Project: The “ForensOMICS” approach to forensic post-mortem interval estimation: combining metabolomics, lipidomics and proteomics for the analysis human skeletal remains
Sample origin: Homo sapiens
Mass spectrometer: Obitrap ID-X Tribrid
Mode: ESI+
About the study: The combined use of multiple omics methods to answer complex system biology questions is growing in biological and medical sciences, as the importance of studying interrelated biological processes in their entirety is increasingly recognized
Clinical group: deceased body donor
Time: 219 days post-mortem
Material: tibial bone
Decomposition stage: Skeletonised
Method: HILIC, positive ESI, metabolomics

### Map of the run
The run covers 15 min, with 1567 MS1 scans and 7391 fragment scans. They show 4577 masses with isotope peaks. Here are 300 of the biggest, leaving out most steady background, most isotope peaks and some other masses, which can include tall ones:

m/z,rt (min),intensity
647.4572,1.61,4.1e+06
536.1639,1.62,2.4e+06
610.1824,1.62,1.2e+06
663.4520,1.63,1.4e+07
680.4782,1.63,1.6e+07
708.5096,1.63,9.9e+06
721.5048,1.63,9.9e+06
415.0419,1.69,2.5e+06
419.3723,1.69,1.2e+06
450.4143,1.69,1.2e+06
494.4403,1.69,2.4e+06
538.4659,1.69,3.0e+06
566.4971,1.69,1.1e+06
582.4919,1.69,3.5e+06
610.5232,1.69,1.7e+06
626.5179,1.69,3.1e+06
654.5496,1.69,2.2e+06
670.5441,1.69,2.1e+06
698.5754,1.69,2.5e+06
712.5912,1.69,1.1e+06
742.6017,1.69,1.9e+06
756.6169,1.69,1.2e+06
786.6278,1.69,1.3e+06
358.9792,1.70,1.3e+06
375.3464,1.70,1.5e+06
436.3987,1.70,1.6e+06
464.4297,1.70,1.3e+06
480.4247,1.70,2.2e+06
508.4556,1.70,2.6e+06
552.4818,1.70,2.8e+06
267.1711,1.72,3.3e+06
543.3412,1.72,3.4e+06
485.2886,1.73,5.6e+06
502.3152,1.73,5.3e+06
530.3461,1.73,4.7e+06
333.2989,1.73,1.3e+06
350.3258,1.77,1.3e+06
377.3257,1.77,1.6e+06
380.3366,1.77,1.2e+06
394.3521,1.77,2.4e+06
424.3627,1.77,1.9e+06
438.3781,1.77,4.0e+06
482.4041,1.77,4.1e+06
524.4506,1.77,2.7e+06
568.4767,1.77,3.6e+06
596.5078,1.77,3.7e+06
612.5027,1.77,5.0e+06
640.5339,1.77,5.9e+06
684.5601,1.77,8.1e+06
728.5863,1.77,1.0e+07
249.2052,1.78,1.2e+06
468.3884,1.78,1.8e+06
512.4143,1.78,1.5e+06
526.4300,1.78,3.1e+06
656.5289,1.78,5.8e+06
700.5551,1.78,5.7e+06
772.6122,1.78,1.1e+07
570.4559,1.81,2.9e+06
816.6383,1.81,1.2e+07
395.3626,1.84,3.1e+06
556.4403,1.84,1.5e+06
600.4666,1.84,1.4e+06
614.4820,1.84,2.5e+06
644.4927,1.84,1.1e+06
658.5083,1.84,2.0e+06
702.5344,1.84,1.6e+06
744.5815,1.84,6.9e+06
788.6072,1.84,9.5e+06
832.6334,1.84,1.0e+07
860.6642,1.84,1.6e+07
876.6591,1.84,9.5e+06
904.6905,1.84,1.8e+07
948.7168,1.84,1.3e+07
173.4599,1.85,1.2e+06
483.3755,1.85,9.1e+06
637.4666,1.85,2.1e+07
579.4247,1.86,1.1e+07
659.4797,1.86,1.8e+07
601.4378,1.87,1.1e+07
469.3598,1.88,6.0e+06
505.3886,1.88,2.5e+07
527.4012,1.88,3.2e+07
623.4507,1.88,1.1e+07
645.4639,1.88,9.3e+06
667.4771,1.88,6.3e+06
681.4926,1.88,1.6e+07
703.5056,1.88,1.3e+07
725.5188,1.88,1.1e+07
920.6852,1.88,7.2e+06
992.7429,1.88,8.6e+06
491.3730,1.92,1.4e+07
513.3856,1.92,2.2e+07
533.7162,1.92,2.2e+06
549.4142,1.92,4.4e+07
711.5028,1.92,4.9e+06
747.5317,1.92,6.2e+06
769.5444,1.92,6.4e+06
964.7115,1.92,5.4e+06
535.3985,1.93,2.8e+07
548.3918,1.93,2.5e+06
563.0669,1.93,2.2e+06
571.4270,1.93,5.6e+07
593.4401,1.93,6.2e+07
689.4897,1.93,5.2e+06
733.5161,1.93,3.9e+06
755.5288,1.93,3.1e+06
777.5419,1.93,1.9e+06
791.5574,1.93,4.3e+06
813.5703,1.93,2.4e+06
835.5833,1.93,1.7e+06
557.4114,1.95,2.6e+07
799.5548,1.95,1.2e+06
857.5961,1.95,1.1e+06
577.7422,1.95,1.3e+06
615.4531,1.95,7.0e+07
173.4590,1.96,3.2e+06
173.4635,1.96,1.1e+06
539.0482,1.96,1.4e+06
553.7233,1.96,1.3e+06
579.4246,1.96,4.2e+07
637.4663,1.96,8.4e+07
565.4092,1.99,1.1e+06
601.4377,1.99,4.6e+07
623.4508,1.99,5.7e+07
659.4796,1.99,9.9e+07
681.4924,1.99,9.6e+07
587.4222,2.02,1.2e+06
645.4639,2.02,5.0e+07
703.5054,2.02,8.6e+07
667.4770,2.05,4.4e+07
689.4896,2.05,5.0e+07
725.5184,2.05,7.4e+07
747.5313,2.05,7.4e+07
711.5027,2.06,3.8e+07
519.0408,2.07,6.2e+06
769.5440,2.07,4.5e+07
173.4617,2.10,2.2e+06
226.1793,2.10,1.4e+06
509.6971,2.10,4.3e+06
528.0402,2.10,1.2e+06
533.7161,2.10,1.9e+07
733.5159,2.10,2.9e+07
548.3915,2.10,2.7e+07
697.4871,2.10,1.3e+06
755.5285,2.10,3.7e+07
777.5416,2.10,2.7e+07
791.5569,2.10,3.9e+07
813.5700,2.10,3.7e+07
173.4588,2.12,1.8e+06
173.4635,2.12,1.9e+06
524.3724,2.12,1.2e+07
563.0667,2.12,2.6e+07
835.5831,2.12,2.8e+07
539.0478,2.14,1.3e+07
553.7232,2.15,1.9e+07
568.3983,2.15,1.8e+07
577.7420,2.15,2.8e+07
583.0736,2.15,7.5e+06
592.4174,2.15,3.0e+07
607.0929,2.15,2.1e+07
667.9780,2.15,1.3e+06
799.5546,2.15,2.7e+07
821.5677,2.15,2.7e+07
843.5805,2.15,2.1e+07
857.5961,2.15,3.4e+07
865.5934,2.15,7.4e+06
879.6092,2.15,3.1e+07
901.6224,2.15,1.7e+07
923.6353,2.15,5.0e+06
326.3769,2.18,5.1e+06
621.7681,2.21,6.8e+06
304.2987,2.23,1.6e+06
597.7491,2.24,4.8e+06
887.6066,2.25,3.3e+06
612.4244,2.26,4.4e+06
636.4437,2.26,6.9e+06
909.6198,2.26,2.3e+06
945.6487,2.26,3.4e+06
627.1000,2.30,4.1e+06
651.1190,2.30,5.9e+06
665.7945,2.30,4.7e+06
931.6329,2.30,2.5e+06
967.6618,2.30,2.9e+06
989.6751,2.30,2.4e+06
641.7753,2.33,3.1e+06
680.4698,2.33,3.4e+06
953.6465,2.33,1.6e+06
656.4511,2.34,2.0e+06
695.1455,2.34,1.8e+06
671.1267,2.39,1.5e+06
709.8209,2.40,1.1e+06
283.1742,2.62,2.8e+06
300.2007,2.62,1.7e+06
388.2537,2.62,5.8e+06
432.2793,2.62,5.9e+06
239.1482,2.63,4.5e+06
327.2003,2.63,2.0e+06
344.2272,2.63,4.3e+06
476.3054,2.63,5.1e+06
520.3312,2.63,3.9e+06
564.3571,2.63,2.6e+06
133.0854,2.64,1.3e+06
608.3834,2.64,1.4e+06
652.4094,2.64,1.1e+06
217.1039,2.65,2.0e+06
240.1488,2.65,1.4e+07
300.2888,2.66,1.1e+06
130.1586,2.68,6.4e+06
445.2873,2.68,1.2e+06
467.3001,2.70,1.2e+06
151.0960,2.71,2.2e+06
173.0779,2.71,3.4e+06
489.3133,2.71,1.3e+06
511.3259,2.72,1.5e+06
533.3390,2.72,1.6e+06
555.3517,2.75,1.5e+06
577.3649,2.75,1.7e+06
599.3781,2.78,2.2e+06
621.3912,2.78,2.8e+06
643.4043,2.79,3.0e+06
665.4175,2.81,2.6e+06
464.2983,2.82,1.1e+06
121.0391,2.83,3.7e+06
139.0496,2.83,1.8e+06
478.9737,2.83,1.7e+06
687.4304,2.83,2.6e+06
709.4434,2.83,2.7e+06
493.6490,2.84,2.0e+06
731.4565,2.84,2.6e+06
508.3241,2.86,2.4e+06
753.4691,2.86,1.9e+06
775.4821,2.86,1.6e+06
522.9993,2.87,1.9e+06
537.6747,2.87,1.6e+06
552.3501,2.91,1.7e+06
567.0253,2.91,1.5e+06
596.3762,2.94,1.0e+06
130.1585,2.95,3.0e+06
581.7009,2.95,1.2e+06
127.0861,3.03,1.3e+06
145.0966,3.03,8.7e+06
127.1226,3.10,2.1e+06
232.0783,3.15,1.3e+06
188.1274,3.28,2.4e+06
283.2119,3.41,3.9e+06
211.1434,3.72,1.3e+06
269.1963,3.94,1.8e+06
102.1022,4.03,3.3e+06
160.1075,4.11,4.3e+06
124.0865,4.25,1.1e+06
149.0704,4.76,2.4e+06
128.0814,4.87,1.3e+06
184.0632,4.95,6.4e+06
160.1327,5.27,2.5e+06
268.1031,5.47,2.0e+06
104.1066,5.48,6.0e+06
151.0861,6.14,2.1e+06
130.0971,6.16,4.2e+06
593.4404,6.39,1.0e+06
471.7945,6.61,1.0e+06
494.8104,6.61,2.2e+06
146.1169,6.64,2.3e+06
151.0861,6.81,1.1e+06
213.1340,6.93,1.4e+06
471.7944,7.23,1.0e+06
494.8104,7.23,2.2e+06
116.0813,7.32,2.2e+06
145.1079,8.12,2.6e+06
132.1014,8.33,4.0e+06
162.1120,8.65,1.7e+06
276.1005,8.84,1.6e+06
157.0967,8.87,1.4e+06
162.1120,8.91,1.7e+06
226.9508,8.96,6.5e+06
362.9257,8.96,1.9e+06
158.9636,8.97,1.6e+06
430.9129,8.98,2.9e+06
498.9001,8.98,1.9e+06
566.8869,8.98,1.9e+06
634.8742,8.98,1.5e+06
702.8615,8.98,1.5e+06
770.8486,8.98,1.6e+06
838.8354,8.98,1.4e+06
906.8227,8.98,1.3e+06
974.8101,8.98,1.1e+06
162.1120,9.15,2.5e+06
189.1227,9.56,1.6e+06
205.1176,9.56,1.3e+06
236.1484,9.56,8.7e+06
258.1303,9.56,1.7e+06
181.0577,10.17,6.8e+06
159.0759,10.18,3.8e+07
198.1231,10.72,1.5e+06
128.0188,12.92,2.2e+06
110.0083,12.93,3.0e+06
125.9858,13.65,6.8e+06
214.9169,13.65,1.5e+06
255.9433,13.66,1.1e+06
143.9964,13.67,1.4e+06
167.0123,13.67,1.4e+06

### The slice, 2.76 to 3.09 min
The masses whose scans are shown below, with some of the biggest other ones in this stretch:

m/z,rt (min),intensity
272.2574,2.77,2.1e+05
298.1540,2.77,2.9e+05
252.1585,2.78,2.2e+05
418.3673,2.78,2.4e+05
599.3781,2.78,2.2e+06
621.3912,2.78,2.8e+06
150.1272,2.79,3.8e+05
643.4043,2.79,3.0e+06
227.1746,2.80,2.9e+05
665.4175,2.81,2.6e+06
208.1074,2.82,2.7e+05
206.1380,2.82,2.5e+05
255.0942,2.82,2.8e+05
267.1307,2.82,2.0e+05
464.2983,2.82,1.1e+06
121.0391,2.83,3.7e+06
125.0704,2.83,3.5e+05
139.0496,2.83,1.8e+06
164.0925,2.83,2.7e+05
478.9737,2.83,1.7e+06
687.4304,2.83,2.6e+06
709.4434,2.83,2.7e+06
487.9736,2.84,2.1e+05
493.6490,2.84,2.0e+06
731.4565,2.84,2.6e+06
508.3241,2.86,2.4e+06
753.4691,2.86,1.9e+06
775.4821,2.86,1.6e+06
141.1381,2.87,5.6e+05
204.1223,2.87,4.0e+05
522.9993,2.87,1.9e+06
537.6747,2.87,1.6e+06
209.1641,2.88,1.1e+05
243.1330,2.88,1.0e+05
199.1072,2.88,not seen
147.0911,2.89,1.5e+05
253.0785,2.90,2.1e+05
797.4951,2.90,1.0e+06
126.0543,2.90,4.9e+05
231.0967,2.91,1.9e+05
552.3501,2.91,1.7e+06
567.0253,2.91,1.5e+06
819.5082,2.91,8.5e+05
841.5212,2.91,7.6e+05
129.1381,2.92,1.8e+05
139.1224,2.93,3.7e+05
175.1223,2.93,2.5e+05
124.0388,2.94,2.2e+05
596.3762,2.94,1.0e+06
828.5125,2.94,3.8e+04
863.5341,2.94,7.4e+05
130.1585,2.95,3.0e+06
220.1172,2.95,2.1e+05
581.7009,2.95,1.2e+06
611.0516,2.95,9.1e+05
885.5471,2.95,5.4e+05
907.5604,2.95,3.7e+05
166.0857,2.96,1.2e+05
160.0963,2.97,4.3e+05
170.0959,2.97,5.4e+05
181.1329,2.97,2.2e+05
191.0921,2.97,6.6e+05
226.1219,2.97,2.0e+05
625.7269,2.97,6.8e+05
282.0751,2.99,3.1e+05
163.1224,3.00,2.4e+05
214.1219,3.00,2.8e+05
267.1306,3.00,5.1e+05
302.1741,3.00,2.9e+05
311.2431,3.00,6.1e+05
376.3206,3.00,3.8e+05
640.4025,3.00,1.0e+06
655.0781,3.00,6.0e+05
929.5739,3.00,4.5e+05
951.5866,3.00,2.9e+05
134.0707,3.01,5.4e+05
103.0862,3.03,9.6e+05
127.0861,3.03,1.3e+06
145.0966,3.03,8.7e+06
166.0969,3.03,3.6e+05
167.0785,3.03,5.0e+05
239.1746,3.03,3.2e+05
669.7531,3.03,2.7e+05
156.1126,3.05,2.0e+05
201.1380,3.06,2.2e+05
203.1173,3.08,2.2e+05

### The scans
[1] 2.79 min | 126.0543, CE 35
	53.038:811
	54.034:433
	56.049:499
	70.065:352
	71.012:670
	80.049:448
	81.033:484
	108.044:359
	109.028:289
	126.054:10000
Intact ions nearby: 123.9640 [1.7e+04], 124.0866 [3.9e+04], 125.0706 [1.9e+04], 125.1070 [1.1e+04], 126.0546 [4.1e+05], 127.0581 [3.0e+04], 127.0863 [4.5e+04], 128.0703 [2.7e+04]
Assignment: Composition C6H8NO2+; not identified further.
Fragment ions: m/z 53.038 C4H5+ | m/z 54.034 C3H4N+ | m/z 56.049 C3H6N+ | m/z 70.065 C4H8N+ | m/z 71.012 C3H3O2+ | m/z 80.049 C5H6N+ | m/z 81.033 C5H5O+ | m/z 108.044 C6H6NO+ | m/z 109.028 C6H5O2+ | m/z 126.054 precursor

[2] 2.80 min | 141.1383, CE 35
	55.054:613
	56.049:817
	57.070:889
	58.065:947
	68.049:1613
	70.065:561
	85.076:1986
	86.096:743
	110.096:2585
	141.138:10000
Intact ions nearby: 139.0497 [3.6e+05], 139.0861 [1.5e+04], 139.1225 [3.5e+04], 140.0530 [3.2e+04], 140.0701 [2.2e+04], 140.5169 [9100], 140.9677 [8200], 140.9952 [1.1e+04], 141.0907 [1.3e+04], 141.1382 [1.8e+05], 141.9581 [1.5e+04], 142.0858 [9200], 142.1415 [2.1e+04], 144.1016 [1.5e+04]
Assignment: C8H17N2+; most likely C8H16N2 as [M+H]+. No structure assigned.
Fragment ions: m/z 55.054 C4H7+ | m/z 56.049 C3H6N+ | m/z 57.070 C4H9+ | m/z 58.065 C3H8N+ | m/z 68.049 C4H6N+ | m/z 70.065 C4H8N+ | m/z 85.076 C4H9N2+ | m/z 86.096 C5H12N+ | m/z 110.096 C7H12N+ | m/z 141.138 precursor

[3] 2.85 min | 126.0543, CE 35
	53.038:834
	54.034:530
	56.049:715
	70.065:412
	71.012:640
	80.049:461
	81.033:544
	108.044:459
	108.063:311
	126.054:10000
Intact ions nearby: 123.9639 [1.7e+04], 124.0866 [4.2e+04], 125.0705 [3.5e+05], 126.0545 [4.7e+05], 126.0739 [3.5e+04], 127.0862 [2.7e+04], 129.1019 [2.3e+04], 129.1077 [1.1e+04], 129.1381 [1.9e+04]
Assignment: C6H8NO2+; most likely C6H7NO2 as [M+H]+. No structure assigned.
Fragment ions: m/z 53.038 C4H5+ | m/z 54.034 C3H4N+ | m/z 56.049 C3H6N+ | m/z 70.065 C4H8N+ | m/z 71.012 C3H3O2+ | m/z 80.049 C5H6N+ | m/z 81.033 C5H5O+ | m/z 108.044 C6H6NO+ | m/z 126.054 precursor
Candidates for C6H7NO2 [M+H]+, with the chance of each: 2-methyl-4H-1,4-oxazepin-5-one, CC1=CNC(=O)C=CO1, p=6% | Cc1occc(=O)c1N (in silico), p=4% | Cc1c(N)occc1=O (in silico), p=3% | none of these, p=87%

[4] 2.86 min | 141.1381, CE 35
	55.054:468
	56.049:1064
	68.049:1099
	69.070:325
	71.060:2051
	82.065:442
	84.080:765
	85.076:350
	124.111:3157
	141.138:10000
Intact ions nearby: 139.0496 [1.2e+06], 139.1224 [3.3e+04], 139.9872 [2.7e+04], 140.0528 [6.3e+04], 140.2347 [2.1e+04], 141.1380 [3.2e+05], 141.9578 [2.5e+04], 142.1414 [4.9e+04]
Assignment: C8H17N2+; most likely C8H16N2 as [M+H]+. No structure assigned.
Fragment ions: m/z 55.054 C4H7+ | m/z 56.049 C3H6N+ | m/z 68.049 C4H6N+ | m/z 69.070 C5H9+ | m/z 71.060 C3H7N2+ | m/z 82.065 C5H8N+ | m/z 84.080 C5H10N+ | m/z 85.076 C4H9N2+ | m/z 124.111 C8H14N+ | m/z 141.138 precursor

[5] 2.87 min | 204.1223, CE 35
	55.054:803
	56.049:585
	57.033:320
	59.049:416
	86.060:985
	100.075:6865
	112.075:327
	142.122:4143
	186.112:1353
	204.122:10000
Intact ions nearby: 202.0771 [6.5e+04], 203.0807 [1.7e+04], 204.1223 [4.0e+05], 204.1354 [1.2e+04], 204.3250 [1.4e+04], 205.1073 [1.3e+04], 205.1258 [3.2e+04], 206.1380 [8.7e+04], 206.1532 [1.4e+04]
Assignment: Composition C9H18NO4+; not identified further.
Fragment ions: m/z 55.054 C4H7+ | m/z 56.049 C3H6N+ | m/z 57.033 C3H5O+ | m/z 59.049 C3H7O+ | m/z 86.060 C4H8NO+ | m/z 100.075 C5H10NO+ | m/z 112.075 C6H10NO+ | m/z 142.122 C8H16NO+ | m/z 186.112 C9H16NO3+ | m/z 204.122 precursor

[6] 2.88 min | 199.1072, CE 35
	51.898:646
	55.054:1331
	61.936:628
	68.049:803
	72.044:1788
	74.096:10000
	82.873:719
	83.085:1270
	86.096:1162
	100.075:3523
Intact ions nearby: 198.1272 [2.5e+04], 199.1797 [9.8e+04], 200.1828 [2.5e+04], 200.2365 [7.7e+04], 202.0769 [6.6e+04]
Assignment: C9H15N2O3+; most likely C9H14N2O3 as [M+H]+. No structure assigned.
Fragment ions: m/z 55.054 C4H7+ | m/z 68.049 C4H6N+ | m/z 72.044 C3H6NO+ | m/z 74.096 C4H12N+ | m/z 83.085 C6H11+ | m/z 86.096 C5H12N+ | m/z 100.075 C5H10NO+

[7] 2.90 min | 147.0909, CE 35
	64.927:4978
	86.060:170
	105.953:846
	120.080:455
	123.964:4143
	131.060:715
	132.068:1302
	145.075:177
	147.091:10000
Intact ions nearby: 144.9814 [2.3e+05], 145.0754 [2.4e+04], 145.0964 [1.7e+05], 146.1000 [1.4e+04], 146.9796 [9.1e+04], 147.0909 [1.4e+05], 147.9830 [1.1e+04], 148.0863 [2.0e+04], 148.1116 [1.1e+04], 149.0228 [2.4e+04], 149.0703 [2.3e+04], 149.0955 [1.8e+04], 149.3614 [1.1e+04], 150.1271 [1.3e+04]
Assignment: Reads as inorganic or metal-containing ion.

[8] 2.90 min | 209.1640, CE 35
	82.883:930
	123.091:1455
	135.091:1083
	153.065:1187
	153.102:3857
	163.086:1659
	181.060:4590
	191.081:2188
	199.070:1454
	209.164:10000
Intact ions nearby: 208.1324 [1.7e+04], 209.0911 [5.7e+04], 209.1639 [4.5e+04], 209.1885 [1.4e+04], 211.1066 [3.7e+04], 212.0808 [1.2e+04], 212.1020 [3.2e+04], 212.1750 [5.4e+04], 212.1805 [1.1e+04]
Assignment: Composition C12H21N2O+; not identified further. Another ion of the same compound would help confirm this. The spectrum may be mixed.

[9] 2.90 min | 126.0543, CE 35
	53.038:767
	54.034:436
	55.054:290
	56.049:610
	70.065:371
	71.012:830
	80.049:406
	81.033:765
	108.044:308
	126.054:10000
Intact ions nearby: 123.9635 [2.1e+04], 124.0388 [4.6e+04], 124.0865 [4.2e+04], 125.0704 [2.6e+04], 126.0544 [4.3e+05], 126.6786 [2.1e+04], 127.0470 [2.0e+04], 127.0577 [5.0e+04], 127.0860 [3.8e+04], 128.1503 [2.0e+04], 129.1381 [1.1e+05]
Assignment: C6H8NO2+; most likely C6H7NO2 as [M+H]+. No structure assigned.
Fragment ions: m/z 53.038 C4H5+ | m/z 54.034 C3H4N+ | m/z 55.054 C4H7+ | m/z 56.049 C3H6N+ | m/z 70.065 C4H8N+ | m/z 71.012 C3H3O2+ | m/z 80.049 C5H6N+ | m/z 81.033 C5H5O+ | m/z 108.044 C6H6NO+ | m/z 126.054 precursor
Candidates for C6H7NO2 [M+H]+, with the chance of each: 2-methyl-4H-1,4-oxazepin-5-one, CC1=CNC(=O)C=CO1, p=6% | Cc1occc(=O)c1N (in silico), p=4% | Cc1c(N)occc1=O (in silico), p=3% | none of these, p=87%

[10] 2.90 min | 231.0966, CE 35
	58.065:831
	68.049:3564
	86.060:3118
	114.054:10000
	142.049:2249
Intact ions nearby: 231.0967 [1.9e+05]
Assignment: C9H15N2O5+; most likely C9H14N2O5 as [M+H]+. No structure assigned. Class: Carboxylic acids and derivatives.
Fragment ions: m/z 58.065 C3H8N+ | m/z 68.049 C4H6N+ | m/z 86.060 C4H8NO+ | m/z 114.054 C5H8NO2+ | m/z 142.049 C6H8NO3+
Candidates for C9H14N2O5 [M+H]+, with the chance of each: COC(=O)CNC(=O)C1CC(O)CN1C=O (in silico), p=15% | CC(NC(=O)C1CC(O)CN1C=O)C(=O)O (in silico), p=3% | none of these, p=82%

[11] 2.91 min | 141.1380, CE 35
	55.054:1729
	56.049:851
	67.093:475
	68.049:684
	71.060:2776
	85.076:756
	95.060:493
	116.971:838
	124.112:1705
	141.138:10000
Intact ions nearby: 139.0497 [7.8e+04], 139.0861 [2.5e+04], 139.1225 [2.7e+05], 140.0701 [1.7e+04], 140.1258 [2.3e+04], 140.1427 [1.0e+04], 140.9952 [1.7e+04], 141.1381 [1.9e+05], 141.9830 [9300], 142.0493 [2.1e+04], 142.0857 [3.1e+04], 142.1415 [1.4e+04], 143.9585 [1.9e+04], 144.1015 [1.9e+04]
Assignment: C8H17N2+; most likely C8H16N2 as [M+H]+. No structure assigned.
Fragment ions: m/z 55.054 C4H7+ | m/z 56.049 C3H6N+ | m/z 68.049 C4H6N+ | m/z 71.060 C3H7N2+ | m/z 85.076 C4H9N2+ | m/z 124.112 C8H14N+ | m/z 141.138 precursor

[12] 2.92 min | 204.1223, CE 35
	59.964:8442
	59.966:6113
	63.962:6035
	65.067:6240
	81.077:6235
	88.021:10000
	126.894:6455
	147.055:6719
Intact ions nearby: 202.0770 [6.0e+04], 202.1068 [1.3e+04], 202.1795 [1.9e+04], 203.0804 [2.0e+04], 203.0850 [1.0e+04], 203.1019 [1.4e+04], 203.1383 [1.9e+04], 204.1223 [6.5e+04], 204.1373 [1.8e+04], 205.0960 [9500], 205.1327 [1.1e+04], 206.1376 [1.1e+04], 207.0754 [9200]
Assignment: Ion formula probably C9H18NO4+. Much of the strong signal is not assigned to this ion.

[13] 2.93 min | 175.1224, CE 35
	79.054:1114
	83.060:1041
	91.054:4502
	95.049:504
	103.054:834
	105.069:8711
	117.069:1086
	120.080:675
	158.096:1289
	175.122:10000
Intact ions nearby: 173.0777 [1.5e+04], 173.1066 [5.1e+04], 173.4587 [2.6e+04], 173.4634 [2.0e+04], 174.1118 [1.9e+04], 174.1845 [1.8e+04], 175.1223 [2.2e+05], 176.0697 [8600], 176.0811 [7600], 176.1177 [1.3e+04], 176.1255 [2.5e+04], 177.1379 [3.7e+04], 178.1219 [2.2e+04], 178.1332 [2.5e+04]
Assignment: C11H15N2+; most likely C11H14N2 as [M+H]+. No structure assigned.
Fragment ions: m/z 79.054 C6H7+ | m/z 83.060 C4H7N2+ | m/z 91.054 C7H7+ | m/z 103.054 C8H7+ | m/z 105.069 C8H9+ | m/z 117.069 C9H9+ | m/z 120.080 C8H10N+ | m/z 158.096 C11H12N+ | m/z 175.122 precursor

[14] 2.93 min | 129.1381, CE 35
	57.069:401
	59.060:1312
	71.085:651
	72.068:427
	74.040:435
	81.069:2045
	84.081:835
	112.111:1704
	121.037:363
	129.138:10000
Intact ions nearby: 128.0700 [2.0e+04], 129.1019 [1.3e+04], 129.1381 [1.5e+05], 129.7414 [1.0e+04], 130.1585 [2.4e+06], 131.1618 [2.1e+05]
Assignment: C7H17N2+; most likely C7H16N2 as [M+H]+. No structure assigned. Class: Organonitrogen compounds.
Fragment ions: m/z 57.069 C4H9+ | m/z 59.060 C2H7N2+ | m/z 71.085 C5H11+ | m/z 84.081 C5H10N+ | m/z 112.111 C7H14N+ | m/z 129.138 precursor
Candidates for C7H16N2 [M+H]+, with the chance of each: N',4-dimethylpentanimidamide, CN=C(N)CCC(C)C, p=24% | none of these, p=76%

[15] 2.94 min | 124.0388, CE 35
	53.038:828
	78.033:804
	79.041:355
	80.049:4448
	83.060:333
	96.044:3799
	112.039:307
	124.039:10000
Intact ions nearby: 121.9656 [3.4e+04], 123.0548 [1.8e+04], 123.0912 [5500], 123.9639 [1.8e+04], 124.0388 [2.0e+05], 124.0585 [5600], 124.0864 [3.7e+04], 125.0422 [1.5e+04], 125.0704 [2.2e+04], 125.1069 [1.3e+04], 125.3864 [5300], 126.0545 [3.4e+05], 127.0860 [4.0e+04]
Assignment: [M+H]+, C6H5NO2, O=C(O)c1cccnc1, nicotinic acid [level 2] Could also be Isonicotinic acid (O=C(O)c1ccncc1). Belongs to Pyridines and derivatives.
Fragment ions: m/z 53.038 C4H5+ | m/z 78.033 C5H4N+ | m/z 80.049 C5H6N+ | m/z 96.044 C5H6NO+ | m/z 124.039 precursor

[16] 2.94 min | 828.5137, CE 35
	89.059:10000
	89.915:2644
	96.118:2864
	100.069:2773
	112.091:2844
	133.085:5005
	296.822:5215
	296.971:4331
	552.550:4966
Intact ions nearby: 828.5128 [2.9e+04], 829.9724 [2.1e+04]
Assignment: Ion formula probably C36H78NO19+. A better scan would help confirm this.

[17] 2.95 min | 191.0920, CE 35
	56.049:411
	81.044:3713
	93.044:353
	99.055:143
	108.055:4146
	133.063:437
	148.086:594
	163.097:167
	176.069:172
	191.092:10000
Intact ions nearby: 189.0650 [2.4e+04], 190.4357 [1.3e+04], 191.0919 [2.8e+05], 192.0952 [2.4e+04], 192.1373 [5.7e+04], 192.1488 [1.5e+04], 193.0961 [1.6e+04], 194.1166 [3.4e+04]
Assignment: Composition C9H11N4O+; not identified further.
Fragment ions: m/z 56.049 C3H6N+ | m/z 81.044 C4H5N2+ | m/z 93.044 C5H5N2+ | m/z 108.055 C5H6N3+ | m/z 133.063 C7H7N3+• | m/z 148.086 C8H10N3+ | m/z 163.097 C8H11N4+ | m/z 191.092 precursor

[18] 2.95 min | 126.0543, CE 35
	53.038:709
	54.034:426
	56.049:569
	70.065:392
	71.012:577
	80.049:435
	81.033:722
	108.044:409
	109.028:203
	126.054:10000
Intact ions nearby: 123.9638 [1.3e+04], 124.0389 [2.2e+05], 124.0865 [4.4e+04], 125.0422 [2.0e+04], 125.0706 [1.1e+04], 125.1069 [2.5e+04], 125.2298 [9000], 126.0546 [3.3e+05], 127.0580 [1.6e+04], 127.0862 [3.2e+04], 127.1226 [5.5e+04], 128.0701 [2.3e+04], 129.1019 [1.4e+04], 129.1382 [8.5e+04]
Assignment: C6H8NO2+; most likely C6H7NO2 as [M+H]+. No structure assigned.
Fragment ions: m/z 53.038 C4H5+ | m/z 54.034 C3H4N+ | m/z 56.049 C3H6N+ | m/z 70.065 C4H8N+ | m/z 71.012 C3H3O2+ | m/z 80.049 C5H6N+ | m/z 81.033 C5H5O+ | m/z 108.044 C6H6NO+ | m/z 109.028 C6H5O2+ | m/z 126.054 precursor
Candidates for C6H7NO2 [M+H]+, with the chance of each: 2-methyl-4H-1,4-oxazepin-5-one, CC1=CNC(=O)C=CO1, p=6% | Cc1occc(=O)c1N (in silico), p=4% | Cc1c(N)occc1=O (in silico), p=3% | none of these, p=87%

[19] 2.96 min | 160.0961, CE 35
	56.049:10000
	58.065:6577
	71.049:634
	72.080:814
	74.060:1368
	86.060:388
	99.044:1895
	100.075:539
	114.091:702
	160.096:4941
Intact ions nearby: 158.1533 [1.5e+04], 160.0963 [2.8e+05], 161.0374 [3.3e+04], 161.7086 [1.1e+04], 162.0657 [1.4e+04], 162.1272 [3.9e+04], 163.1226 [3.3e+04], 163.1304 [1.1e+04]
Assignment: C7H14NO3+; most likely C7H13NO3 as [M+H]+. No structure assigned.
Fragment ions: m/z 56.049 C3H6N+ | m/z 58.065 C3H8N+ | m/z 71.049 C4H7O+ | m/z 72.080 C4H10N+ | m/z 74.060 C3H8NO+ | m/z 99.044 C5H7O2+ | m/z 100.075 C5H10NO+ | m/z 114.091 C6H12NO+ | m/z 160.096 precursor

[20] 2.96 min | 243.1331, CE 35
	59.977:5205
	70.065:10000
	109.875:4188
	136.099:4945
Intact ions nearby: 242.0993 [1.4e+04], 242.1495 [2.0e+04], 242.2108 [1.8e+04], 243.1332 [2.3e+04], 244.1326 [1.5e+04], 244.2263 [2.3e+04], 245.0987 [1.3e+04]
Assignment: Ion formula probably C11H19N2O4+. Class: Carboxylic acids and derivatives.
Fragment ions: m/z 70.065 C4H8N+ | m/z 136.099 C8H12N2+•

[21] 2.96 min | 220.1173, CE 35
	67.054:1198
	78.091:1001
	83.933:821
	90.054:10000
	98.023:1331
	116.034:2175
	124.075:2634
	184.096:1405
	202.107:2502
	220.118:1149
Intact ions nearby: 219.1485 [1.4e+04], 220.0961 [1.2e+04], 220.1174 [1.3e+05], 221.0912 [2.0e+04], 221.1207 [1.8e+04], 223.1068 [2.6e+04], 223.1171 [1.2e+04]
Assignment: C9H17NO5, [M+H]+: pantothenic acid or an isomer (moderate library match). CC(C)(CO)C(O)C(=O)NCCC(=O)O. Compound class: Organooxygen compounds.
Fragment ions: m/z 90.054 C3H8NO2+ | m/z 98.023 C4H4NO2+ | m/z 116.034 C4H6NO3+ | m/z 124.075 C7H10NO+ | m/z 184.096 C9H14NO3+ | m/z 202.107 C9H16NO4+ | m/z 220.118 precursor

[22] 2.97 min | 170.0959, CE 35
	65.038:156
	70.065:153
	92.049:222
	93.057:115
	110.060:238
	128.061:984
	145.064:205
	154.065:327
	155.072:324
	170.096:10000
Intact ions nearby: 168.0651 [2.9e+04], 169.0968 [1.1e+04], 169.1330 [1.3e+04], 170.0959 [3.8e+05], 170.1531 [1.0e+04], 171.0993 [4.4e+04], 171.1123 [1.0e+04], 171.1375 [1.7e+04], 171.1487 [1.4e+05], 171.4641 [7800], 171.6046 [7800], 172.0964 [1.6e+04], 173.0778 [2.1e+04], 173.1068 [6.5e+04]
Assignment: Composition C12H12N+; not identified further. Class: Pyridines and derivatives.
Fragment ions: m/z 65.038 C5H5+ | m/z 70.065 C4H8N+ | m/z 92.049 C6H6N+ | m/z 93.057 C6H7N+• | m/z 128.061 C10H8+• | m/z 154.065 C11H8N+ | m/z 155.072 C11H9N+• | m/z 170.096 precursor

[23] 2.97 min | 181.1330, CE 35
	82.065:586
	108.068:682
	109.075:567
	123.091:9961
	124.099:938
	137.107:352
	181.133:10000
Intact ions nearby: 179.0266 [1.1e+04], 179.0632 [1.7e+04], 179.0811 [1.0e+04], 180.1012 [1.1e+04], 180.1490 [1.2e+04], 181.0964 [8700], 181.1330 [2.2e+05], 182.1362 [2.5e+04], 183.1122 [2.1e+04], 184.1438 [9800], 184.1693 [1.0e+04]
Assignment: C10H17N2O+; most likely C10H16N2O as [M+H]+. No structure assigned.
Fragment ions: m/z 82.065 C5H8N+ | m/z 109.075 C6H9N2+ | m/z 123.091 C7H11N2+ | m/z 181.133 precursor

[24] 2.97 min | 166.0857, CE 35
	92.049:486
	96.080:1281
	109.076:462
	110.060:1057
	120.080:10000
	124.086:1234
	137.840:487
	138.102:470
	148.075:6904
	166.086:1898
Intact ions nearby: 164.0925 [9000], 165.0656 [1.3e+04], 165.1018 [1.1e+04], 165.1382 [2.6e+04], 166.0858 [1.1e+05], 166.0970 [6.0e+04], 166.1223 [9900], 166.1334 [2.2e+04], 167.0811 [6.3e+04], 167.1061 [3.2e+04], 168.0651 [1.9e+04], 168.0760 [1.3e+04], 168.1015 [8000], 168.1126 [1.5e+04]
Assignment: C9H12NO2+; most likely C9H11NO2 as [M+H]+. No structure assigned.
Fragment ions: m/z 92.049 C6H6N+ | m/z 96.080 C6H10N+ | m/z 110.060 C6H8NO+ | m/z 120.080 C8H10N+ | m/z 148.075 C9H10NO+ | m/z 166.086 precursor
Candidates for C9H11NO2 [M+H]+, with the chance of each: Phenylalanine, NC(Cc1ccccc1)C(=O)O, p=15% | none of these, p=85%

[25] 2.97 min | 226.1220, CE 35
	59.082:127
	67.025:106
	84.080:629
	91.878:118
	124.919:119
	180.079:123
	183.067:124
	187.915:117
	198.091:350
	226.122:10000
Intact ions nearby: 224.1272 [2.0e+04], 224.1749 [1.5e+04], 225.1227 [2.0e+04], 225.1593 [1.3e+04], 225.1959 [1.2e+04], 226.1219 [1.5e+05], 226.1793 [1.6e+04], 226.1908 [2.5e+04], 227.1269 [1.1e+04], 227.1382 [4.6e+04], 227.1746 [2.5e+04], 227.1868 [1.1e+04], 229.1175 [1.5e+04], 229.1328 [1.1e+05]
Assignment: Ion formula probably C15H16NO+.
Fragment ions: m/z 84.080 C5H10N+ | m/z 180.079 C13H10N+ | m/z 183.067 C12H9NO+• | m/z 198.091 C13H12NO+ | m/z 226.122 precursor

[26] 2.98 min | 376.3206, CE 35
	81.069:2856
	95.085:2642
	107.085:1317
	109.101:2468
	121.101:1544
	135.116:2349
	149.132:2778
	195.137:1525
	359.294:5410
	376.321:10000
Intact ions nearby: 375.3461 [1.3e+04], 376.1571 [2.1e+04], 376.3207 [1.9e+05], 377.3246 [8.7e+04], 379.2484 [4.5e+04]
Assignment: Composition C24H42NO2+; not identified further. Class: Steroids and steroid derivatives.
Fragment ions: m/z 81.069 C6H9+ | m/z 95.085 C7H11+ | m/z 107.085 C8H11+ | m/z 109.101 C8H13+ | m/z 121.101 C9H13+ | m/z 135.116 C10H15+ | m/z 149.132 C11H17+ | m/z 195.137 C12H19O2+ | m/z 359.294 C24H39O2+ | m/z 376.321 precursor

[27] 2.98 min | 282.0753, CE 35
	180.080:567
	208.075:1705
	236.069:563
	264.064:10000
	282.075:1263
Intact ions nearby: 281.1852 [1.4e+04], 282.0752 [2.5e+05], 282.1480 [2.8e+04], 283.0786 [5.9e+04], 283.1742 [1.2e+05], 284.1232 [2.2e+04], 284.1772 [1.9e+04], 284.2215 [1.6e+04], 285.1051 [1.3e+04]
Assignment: C16H12NO4+; most likely C16H11NO4 as [M+H]+. No structure assigned.
Fragment ions: m/z 180.080 C13H10N+ | m/z 208.075 C14H10NO+ | m/z 236.069 C15H10NO2+ | m/z 264.064 C16H10NO3+ | m/z 282.075 precursor

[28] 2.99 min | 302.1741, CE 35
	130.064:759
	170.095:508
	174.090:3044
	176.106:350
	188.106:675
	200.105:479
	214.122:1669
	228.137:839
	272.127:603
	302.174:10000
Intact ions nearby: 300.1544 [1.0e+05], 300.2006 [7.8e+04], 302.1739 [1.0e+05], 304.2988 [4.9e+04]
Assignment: Composition C18H24NO3+; not identified further.
Fragment ions: m/z 130.064 C9H8N+ | m/z 170.095 C12H12N+ | m/z 174.090 C11H12NO+ | m/z 176.106 C11H14NO+ | m/z 188.106 C12H14NO+ | m/z 200.105 C13H14NO+ | m/z 214.122 C14H16NO+ | m/z 228.137 C15H18NO+ | m/z 272.127 C16H18NO3+ | m/z 302.174 precursor

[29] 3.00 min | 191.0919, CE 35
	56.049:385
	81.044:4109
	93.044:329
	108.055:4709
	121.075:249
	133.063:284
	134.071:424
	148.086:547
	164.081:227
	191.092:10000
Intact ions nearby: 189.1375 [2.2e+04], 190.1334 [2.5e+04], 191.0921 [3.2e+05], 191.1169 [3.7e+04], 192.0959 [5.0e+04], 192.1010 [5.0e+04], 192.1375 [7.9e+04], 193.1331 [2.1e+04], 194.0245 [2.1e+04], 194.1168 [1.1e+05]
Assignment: C9H11N4O+; most likely C9H10N4O as [M+H]+. No structure assigned.
Fragment ions: m/z 56.049 C3H6N+ | m/z 81.044 C4H5N2+ | m/z 93.044 C5H5N2+ | m/z 108.055 C5H6N3+ | m/z 121.075 C7H9N2+ | m/z 134.071 C7H8N3+ | m/z 148.086 C8H10N3+ | m/z 164.081 C8H10N3O+ | m/z 191.092 precursor

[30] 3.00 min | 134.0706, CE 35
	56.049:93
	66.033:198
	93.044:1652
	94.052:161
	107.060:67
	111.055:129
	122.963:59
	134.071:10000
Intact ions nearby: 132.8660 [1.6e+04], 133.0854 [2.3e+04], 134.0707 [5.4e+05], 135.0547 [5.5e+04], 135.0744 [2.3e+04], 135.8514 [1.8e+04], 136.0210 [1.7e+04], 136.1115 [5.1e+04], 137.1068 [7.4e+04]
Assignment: Composition C7H8N3+; not identified further.
Fragment ions: m/z 56.049 C3H6N+ | m/z 66.033 C4H4N+ | m/z 93.044 C5H5N2+ | m/z 107.060 C6H7N2+ | m/z 134.071 precursor

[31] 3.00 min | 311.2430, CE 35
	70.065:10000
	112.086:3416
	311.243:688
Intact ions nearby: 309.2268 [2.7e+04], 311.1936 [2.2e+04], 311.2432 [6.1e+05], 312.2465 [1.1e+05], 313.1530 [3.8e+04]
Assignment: Ion formula probably C16H31N4O2+. Another ion of the same compound would help confirm this.
Fragment ions: m/z 70.065 C4H8N+ | m/z 112.086 C5H10N3+ | m/z 311.243 precursor

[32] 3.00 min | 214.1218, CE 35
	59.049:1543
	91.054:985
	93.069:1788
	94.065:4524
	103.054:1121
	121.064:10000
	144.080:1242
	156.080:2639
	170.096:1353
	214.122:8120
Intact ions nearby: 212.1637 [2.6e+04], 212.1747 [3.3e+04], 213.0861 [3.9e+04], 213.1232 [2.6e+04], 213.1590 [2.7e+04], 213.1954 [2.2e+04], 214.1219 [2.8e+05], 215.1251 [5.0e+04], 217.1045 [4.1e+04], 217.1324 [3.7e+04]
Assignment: Elutes with scan 28, whose fragments include this mass, so it may be a piece broken off in the ion source. From this scan alone: Composition C14H16NO+; not identified further.
Fragment ions: m/z 59.049 C3H7O+ | m/z 91.054 C7H7+ | m/z 93.069 C7H9+ | m/z 94.065 C6H8N+ | m/z 103.054 C8H7+ | m/z 121.064 C8H9O+ | m/z 144.080 C10H10N+ | m/z 156.080 C11H10N+ | m/z 170.096 C12H12N+ | m/z 214.122 precursor

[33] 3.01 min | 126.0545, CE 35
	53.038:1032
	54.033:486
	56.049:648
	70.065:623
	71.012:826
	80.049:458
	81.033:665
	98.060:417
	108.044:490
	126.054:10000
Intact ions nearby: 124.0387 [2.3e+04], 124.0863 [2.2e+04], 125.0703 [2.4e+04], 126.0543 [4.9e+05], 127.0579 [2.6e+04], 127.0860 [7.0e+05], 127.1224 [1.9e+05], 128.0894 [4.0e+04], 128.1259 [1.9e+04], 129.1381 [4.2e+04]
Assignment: C6H8NO2+; most likely C6H7NO2 as [M+H]+. No structure assigned.
Fragment ions: m/z 53.038 C4H5+ | m/z 54.033 C3H4N+ | m/z 56.049 C3H6N+ | m/z 70.065 C4H8N+ | m/z 71.012 C3H3O2+ | m/z 80.049 C5H6N+ | m/z 81.033 C5H5O+ | m/z 98.060 C5H8NO+ | m/z 108.044 C6H6NO+ | m/z 126.054 precursor
Candidates for C6H7NO2 [M+H]+, with the chance of each: 2-methyl-4H-1,4-oxazepin-5-one, CC1=CNC(=O)C=CO1, p=6% | Cc1occc(=O)c1N (in silico), p=4% | Cc1c(N)occc1=O (in silico), p=3% | none of these, p=87%

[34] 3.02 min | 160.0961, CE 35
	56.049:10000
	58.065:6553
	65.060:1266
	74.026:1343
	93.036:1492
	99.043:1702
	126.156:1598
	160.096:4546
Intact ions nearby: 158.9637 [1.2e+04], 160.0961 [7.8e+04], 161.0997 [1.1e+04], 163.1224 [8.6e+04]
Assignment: C7H14NO3+; most likely C7H13NO3 as [M+H]+. No structure assigned.
Fragment ions: m/z 56.049 C3H6N+ | m/z 58.065 C3H8N+ | m/z 99.043 C5H7O2+ | m/z 160.096 precursor

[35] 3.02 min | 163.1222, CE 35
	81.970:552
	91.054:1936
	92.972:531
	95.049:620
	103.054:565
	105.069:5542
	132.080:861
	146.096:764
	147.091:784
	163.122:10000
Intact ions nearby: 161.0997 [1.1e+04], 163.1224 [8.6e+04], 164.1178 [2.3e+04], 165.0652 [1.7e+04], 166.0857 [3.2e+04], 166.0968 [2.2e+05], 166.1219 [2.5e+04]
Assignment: C10H15N2+; most likely C10H14N2 as [M+H]+. No structure assigned. Class: Benzene and substituted derivatives.
Fragment ions: m/z 91.054 C7H7+ | m/z 103.054 C8H7+ | m/z 105.069 C8H9+ | m/z 132.080 C9H10N+ | m/z 146.096 C10H12N+ | m/z 147.091 C9H11N2+ | m/z 163.122 precursor

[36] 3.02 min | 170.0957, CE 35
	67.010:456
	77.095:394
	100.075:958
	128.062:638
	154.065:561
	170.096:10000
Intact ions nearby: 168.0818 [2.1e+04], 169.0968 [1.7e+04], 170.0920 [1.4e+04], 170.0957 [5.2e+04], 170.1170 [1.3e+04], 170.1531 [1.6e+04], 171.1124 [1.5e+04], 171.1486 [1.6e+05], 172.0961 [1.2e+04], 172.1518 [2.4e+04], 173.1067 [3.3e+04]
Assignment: Composition C12H12N+; not identified further.

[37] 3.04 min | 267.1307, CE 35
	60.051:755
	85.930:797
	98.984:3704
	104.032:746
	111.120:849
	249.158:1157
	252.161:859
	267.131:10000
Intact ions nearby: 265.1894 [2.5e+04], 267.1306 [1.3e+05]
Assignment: Ion formula probably C11H20N2NaO4+. A better scan would help confirm this.

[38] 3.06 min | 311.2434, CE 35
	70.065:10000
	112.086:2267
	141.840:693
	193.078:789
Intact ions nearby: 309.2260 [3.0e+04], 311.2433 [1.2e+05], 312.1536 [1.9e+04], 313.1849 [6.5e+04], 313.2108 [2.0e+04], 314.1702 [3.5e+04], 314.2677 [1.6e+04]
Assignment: Ion formula probably C16H31N4O2+. Another ion of the same compound would help confirm this.
Fragment ions: m/z 70.065 C4H8N+ | m/z 112.086 C5H10N3+

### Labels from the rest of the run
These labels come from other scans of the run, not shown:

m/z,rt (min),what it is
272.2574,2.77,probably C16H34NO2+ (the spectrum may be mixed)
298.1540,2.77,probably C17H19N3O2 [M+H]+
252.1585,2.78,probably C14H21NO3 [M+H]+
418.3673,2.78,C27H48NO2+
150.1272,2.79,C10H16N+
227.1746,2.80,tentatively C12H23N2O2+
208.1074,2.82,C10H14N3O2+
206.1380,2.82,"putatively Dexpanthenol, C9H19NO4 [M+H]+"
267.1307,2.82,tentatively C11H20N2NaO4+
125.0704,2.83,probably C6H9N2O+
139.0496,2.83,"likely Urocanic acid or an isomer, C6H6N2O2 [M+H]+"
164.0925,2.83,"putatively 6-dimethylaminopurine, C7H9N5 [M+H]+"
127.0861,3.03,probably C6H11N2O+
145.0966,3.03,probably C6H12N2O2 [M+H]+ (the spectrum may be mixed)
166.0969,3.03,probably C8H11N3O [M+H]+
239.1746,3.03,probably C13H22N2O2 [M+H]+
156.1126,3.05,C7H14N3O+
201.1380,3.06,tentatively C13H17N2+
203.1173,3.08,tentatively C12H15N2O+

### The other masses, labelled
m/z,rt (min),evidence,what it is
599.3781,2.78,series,"likely a PEG-type polymer or detergent, one of a series 44.026 Da apart in neutral mass"
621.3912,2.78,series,"likely a PEG-type polymer or detergent, one of a series 44.026 Da apart in neutral mass"
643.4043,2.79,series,"likely a PEG-type polymer or detergent, one of a series 44.026 Da apart in neutral mass"
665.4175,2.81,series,"likely a PEG-type polymer or detergent, one of a series 44.026 Da apart in neutral mass"
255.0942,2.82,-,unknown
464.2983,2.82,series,"likely a PEG-type polymer or detergent, one of a series 44.026 Da apart in neutral mass"
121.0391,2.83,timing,probably [M+H-H2O]+ of the molecule that gives 139.0496 (likely Urocanic acid or an isomer)
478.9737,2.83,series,"likely a PEG-type polymer or detergent, one of a series 44.026 Da apart in neutral mass"
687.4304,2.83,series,"likely a PEG-type polymer or detergent, one of a series 44.026 Da apart in neutral mass"
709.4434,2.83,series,"likely a PEG-type polymer or detergent, one of a series 44.026 Da apart in neutral mass"
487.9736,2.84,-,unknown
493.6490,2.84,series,"likely a PEG-type polymer or detergent, one of a series 44.026 Da apart in neutral mass"
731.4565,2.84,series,"likely a PEG-type polymer or detergent, one of a series 44.026 Da apart in neutral mass"
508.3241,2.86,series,"likely a PEG-type polymer or detergent, one of a series 44.026 Da apart in neutral mass"
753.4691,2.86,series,"likely a PEG-type polymer or detergent, one of a series 44.026 Da apart in neutral mass"
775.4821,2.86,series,"likely a PEG-type polymer or detergent, one of a series 44.026 Da apart in neutral mass"
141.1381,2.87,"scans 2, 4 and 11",probably C8H16N2 [M+H]+
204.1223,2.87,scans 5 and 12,C9H18NO4+
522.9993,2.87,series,"likely a PEG-type polymer or detergent, one of a series 44.026 Da apart in neutral mass"
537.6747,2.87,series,"likely a PEG-type polymer or detergent, one of a series 44.026 Da apart in neutral mass"
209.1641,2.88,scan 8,probably C12H21N2O+ (the spectrum may be mixed)
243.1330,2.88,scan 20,tentatively C11H19N2O4+
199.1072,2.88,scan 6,"probably C9H14N2O3 [M+H]+ (not in the survey scan, so doubtful)"
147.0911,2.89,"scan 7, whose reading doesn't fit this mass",unknown
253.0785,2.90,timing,probably [M+Na]+ of the molecule that gives 231.0967 (C9H14N2O5)
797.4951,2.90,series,"likely a PEG-type polymer or detergent, one of a series 44.026 Da apart in neutral mass"
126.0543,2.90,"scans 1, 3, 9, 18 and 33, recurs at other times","probably C6H7NO2 [M+H]+ (perhaps background, or a peak's tail)"
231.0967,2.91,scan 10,probably C9H14N2O5 [M+H]+
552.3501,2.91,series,"likely a PEG-type polymer or detergent, one of a series 44.026 Da apart in neutral mass"
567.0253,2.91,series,"likely a PEG-type polymer or detergent, one of a series 44.026 Da apart in neutral mass"
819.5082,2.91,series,"likely a PEG-type polymer or detergent, one of a series 44.026 Da apart in neutral mass"
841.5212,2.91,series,"likely a PEG-type polymer or detergent, one of a series 44.026 Da apart in neutral mass"
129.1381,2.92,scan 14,probably C7H16N2 [M+H]+
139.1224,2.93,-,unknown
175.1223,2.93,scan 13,probably C11H14N2 [M+H]+
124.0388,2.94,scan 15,"putatively nicotinic acid or an isomer, C6H5NO2 [M+H]+"
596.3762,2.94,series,"likely a PEG-type polymer or detergent, one of a series 44.026 Da apart in neutral mass"
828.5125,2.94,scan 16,tentatively C36H78NO19+
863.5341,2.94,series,"likely a PEG-type polymer or detergent, one of a series 44.026 Da apart in neutral mass"
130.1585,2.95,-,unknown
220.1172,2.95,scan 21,"tentatively pantothenic acid or an isomer, C9H17NO5 [M+H]+"
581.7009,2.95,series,"likely a PEG-type polymer or detergent, one of a series 44.026 Da apart in neutral mass"
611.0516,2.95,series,"likely a PEG-type polymer or detergent, one of a series 44.026 Da apart in neutral mass"
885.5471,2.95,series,"likely a PEG-type polymer or detergent, one of a series 44.026 Da apart in neutral mass"
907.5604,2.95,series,"likely a PEG-type polymer or detergent, one of a series 44.026 Da apart in neutral mass"
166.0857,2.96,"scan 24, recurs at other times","probably C9H11NO2 [M+H]+ (perhaps background, or a peak's tail)"
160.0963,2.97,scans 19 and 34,probably C7H13NO3 [M+H]+
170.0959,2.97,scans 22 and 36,C12H12N+
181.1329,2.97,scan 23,probably C10H16N2O [M+H]+
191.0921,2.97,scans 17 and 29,probably C9H10N4O [M+H]+
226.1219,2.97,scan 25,tentatively C15H16NO+
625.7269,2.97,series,"likely a PEG-type polymer or detergent, one of a series 44.026 Da apart in neutral mass"
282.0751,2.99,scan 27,probably C16H11NO4 [M+H]+
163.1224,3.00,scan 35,probably C10H14N2 [M+H]+
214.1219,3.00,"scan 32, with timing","C14H16NO+, probably an in-source fragment of the molecule that gives 302.1741 (C18H24NO3+)"
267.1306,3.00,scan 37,tentatively C11H20N2NaO4+
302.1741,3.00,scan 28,C18H24NO3+
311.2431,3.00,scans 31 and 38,tentatively C16H31N4O2+
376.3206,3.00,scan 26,C24H42NO2+
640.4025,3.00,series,"likely a PEG-type polymer or detergent, one of a series 44.026 Da apart in neutral mass"
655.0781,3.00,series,"likely a PEG-type polymer or detergent, one of a series 44.026 Da apart in neutral mass"
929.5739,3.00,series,"likely a PEG-type polymer or detergent, one of a series 44.026 Da apart in neutral mass"
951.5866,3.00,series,"likely a PEG-type polymer or detergent, one of a series 44.026 Da apart in neutral mass"
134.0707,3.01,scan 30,C7H8N3+
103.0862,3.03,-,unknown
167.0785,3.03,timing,probably [M+Na]+ of the molecule that gives 145.0966 (C6H12N2O2)
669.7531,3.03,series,"likely a PEG-type polymer or detergent, one of a series 44.026 Da apart in neutral mass"

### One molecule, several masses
- At 2.83 min, 2 masses probably come from one molecule, likely Urocanic acid or an isomer (C6H6N2O2): 139.0496 [M+H]+ and 121.0391 [M+H-H2O]+.
- At 2.91 min, 2 masses probably come from one molecule, C9H14N2O5: 231.0967 [M+H]+ and 253.0785 [M+Na]+.
- At 3.03 min, 2 masses probably come from one molecule, C6H12N2O2: 145.0966 [M+H]+ and 167.0785 [M+Na]+.